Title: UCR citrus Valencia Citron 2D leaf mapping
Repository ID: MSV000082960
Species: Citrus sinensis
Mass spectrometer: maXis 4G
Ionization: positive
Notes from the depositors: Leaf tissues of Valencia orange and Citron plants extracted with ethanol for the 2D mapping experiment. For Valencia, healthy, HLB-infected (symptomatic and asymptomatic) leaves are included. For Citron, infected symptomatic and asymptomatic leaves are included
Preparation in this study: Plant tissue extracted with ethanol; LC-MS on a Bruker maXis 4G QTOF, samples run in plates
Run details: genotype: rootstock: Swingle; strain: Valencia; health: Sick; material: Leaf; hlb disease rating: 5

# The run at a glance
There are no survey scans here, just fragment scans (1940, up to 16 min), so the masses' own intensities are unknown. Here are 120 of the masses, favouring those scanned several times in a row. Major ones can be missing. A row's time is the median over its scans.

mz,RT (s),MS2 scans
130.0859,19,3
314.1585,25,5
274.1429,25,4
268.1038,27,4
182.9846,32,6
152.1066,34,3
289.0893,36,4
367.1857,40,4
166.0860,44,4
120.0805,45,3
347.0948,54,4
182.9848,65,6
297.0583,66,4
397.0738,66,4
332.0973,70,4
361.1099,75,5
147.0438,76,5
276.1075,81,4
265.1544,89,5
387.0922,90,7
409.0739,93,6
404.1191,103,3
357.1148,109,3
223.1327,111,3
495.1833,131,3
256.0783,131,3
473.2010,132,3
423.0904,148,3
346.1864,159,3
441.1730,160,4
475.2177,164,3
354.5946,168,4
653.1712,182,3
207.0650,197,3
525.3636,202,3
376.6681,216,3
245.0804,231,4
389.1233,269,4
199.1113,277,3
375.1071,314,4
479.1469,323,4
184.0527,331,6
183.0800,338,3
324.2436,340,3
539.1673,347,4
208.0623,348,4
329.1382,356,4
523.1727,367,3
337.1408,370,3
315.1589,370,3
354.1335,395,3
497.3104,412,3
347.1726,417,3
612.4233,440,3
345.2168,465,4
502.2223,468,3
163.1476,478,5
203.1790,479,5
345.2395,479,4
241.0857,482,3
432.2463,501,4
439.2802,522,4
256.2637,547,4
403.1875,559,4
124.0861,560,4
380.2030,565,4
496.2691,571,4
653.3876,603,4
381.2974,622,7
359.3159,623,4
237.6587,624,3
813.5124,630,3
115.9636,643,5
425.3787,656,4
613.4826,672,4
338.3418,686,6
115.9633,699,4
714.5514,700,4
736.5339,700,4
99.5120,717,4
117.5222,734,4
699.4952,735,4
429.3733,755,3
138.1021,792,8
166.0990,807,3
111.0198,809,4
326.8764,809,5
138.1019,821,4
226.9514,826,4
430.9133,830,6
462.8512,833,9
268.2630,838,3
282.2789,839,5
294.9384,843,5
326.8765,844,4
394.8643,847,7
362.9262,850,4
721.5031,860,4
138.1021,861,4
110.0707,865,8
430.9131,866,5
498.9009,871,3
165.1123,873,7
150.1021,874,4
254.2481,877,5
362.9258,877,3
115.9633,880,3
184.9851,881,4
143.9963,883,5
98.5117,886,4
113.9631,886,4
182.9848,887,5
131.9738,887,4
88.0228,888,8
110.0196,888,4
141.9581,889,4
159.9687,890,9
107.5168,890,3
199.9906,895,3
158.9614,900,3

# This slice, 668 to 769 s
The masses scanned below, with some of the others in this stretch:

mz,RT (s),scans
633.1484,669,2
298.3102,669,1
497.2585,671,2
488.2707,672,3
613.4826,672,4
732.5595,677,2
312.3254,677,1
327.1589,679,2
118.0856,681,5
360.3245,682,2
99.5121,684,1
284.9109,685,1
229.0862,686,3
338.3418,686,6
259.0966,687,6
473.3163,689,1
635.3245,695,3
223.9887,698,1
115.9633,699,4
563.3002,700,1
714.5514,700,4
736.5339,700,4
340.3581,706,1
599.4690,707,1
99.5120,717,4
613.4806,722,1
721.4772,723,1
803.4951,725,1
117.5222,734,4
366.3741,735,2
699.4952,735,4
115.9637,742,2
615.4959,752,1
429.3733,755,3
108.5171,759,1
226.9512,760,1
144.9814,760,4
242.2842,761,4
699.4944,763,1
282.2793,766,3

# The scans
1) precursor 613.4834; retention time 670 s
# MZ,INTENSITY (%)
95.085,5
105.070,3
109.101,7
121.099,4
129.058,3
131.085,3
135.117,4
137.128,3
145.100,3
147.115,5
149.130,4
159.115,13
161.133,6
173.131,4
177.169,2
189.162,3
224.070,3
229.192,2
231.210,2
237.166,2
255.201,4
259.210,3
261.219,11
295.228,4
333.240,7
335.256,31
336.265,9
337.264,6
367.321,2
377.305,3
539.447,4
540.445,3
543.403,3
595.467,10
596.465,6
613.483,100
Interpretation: Likely formula C39H64O5 ([M+H]+, ion C39H65O5+).
Fragment ions: 95.085 = C7H11+; 105.070 = C8H9+; 109.101 = C8H13+; 131.085 = C10H11+; 135.117 = C10H15+; 145.100 = C11H13+; 159.115 = C12H15+; 161.133 = C12H17+; 173.131 = C13H17+; 189.162 = C14H21+; 231.210 = C17H27+; 261.219 = C18H29O+; 295.228 = C18H31O3+; 333.240 = C21H33O3+; 335.256 = C21H35O3+; 367.321 = C23H43O3+; 377.305 = C24H41O3+; 539.447 = C36H59O3+ loss of C3H6O2; 543.403 = C34H55O5+ loss of C5H10; 595.467 = C39H63O4+ loss of H2O; 613.483 = precursor

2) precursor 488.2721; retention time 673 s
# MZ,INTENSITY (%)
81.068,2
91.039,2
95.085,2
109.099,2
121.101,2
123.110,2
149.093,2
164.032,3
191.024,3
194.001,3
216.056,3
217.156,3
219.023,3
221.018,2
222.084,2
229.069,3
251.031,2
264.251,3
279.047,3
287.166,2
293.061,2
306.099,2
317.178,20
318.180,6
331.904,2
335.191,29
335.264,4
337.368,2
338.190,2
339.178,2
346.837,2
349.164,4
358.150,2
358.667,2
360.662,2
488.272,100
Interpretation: Small ions: 121.101 C9H13+, 95.085 C7H11+.

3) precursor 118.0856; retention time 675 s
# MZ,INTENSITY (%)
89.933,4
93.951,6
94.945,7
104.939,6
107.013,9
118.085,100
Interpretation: Tentative composition C5H12NO2+.

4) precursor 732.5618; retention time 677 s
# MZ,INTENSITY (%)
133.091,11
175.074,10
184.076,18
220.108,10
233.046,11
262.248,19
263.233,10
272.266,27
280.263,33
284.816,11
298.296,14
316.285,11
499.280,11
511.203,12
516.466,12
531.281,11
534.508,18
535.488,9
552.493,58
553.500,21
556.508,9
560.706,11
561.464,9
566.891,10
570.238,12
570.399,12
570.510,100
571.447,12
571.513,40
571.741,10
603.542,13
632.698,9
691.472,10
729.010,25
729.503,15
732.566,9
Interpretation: Tentatively the lipid HexCer 34:1;O4 (C40H77NO10, [M+H]+).
Fragment ions: 175.074 = C11H11O2+; 184.076 = C12H10NO+; 280.263 = C18H34NO+; 316.285 = C18H38NO3+; 535.488 = C38H63O+; 552.493 = C34H66NO4+ loss of C6H12O6; 553.500 = C38H65O2+; 556.508 = C37H66NO2+; 570.510 = C34H68NO5+ loss of C6H10O5; 732.566 = precursor

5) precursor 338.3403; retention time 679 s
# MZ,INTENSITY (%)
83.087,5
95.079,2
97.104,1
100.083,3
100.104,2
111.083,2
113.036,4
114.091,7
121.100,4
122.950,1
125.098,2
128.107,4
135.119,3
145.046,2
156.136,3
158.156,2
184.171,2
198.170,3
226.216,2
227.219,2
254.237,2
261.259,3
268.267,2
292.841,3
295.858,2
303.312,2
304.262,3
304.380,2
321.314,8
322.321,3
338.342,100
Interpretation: Probably FA 22:1 amide, C22H43NO, as [M+H]+.

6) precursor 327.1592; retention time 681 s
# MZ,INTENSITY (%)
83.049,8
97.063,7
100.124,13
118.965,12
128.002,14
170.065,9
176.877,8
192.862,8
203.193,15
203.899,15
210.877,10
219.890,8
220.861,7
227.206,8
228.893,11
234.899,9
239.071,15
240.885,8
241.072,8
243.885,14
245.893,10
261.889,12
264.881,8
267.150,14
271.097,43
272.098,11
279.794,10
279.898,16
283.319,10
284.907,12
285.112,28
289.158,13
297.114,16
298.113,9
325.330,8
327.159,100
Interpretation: Tentative composition C20H23O4+.

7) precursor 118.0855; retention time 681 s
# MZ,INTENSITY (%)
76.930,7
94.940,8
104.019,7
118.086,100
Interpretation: The ion is C5H12NO2+. A better scan would help confirm this.

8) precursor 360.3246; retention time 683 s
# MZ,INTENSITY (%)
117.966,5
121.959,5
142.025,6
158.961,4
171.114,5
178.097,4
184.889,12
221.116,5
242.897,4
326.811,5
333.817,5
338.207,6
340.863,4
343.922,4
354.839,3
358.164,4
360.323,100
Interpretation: Appears at about the same time as scan 5, and together they fit one molecule, C22H43NO, as [M+H]+ there and [M+Na]+ here. So this ion is probably C22H43NNaO+.

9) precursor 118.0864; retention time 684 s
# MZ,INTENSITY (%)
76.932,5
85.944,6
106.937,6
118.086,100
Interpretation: The ion is C5H12NO2+.

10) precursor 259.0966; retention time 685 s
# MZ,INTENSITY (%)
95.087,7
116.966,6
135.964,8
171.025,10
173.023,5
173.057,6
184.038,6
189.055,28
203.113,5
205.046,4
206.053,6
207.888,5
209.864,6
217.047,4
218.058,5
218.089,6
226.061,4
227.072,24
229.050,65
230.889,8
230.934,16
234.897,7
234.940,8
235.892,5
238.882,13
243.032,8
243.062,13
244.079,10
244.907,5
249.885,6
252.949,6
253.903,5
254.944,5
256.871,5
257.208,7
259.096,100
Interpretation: Tentative composition C15H15O4+.

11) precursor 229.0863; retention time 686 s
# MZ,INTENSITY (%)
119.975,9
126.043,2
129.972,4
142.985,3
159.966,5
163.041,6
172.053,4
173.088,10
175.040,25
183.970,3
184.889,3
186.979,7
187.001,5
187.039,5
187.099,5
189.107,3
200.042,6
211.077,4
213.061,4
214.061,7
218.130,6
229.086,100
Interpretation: The ion is C14H13O3+.

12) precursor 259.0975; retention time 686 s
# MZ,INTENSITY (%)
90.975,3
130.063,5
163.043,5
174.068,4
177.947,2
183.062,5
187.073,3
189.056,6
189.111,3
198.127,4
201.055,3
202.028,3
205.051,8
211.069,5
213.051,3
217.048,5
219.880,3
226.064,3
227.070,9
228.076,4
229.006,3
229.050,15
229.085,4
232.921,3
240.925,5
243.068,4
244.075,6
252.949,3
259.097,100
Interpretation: Tentative composition C15H15O4+.

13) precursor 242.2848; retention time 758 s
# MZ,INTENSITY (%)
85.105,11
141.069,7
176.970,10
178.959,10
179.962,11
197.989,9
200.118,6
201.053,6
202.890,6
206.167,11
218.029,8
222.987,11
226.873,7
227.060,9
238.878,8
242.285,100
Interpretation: Tentative composition C16H36N+. A better scan would help confirm this.

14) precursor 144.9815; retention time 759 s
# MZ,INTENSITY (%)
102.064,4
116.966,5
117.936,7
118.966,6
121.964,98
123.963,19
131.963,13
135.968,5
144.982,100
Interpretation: Likely inorganic or metal-containing ion.

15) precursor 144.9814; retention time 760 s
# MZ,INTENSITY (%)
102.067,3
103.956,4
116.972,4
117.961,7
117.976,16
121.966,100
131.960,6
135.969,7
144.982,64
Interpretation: Tentative composition C2H7ClO3P+. A better scan would help confirm this. Much of the strong signal is not assigned to this ion.

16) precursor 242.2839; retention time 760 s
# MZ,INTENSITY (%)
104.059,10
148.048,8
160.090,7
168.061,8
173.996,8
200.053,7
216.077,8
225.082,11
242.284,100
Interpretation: Tentative composition C16H36N+.

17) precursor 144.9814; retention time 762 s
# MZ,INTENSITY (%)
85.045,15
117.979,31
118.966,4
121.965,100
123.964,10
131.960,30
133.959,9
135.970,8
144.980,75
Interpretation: Likely inorganic or metal-containing ion.

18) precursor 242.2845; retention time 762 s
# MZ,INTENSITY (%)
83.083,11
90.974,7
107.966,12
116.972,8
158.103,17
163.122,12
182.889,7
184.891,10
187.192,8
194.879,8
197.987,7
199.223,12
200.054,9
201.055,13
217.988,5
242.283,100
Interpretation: Tentative composition C16H36N+.

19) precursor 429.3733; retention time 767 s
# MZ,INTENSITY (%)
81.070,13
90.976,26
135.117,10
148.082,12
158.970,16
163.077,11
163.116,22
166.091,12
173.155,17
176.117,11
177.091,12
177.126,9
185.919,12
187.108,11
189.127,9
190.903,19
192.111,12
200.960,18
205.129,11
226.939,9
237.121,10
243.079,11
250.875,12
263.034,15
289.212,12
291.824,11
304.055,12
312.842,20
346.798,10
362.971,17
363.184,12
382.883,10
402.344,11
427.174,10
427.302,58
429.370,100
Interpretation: The ion is C29H49O2+. A better scan would help confirm this. Much of the strong signal is not assigned to this ion.

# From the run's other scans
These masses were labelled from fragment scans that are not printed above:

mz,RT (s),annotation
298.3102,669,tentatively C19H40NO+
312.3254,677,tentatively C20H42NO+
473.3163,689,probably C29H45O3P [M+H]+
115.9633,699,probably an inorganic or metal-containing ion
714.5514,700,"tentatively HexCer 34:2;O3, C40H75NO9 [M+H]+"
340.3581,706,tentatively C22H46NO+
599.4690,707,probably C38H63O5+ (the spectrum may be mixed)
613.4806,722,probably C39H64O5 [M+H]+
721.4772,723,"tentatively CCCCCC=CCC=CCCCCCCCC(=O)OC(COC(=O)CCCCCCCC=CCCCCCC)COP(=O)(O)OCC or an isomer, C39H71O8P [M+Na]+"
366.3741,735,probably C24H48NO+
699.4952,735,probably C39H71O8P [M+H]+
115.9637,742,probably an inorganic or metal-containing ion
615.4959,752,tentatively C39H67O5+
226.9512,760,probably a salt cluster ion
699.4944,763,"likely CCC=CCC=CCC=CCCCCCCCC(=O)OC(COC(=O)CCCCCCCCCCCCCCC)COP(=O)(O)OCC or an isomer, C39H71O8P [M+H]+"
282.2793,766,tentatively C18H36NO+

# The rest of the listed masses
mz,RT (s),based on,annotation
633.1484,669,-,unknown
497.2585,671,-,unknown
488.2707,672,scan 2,unknown
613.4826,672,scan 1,probably C39H64O5 [M+H]+
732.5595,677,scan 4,"tentatively HexCer 34:1;O4, C40H77NO10 [M+H]+"
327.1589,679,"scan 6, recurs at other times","tentatively C20H23O4+ (perhaps background, or a peak's tail)"
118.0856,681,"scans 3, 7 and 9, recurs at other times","tentatively C5H12NO2+ (perhaps background, or a peak's tail)"
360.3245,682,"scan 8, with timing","probably [M+Na]+ of the molecule that gives 338.3418 (likely FA 22:1 amide), usually a lab contaminant"
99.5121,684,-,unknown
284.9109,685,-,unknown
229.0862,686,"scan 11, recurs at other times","probably C14H13O3+ (perhaps background, or a peak's tail)"
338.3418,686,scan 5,"likely FA 22:1 amide, C22H43NO [M+H]+, usually a lab contaminant"
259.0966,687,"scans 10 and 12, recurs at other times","tentatively C15H15O4+ (perhaps background, or a peak's tail)"
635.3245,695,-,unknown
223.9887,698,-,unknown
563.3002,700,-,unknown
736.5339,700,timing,probably [M+Na]+ of the molecule that gives 714.5514 (tentatively HexCer 34:2;O3)
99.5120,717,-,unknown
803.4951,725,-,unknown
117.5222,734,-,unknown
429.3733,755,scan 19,probably C29H49O2+ (the spectrum may be mixed)
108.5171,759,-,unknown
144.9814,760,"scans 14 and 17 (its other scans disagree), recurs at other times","probably an inorganic or metal-containing ion (perhaps background, or a peak's tail)"
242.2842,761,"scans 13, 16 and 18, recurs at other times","tentatively C16H36N+ (perhaps background, or a peak's tail)"

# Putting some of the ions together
- At 686 s, 2 masses probably come from one molecule, likely FA 22:1 amide (C22H43NO), usually a lab contaminant: 338.3418 [M+H]+ and 360.3245 [M+Na]+.
- At 700 s, 2 masses probably come from one molecule, tentatively HexCer 34:2;O3 (C40H75NO9): 714.5514 [M+H]+ and 736.5339 [M+Na]+.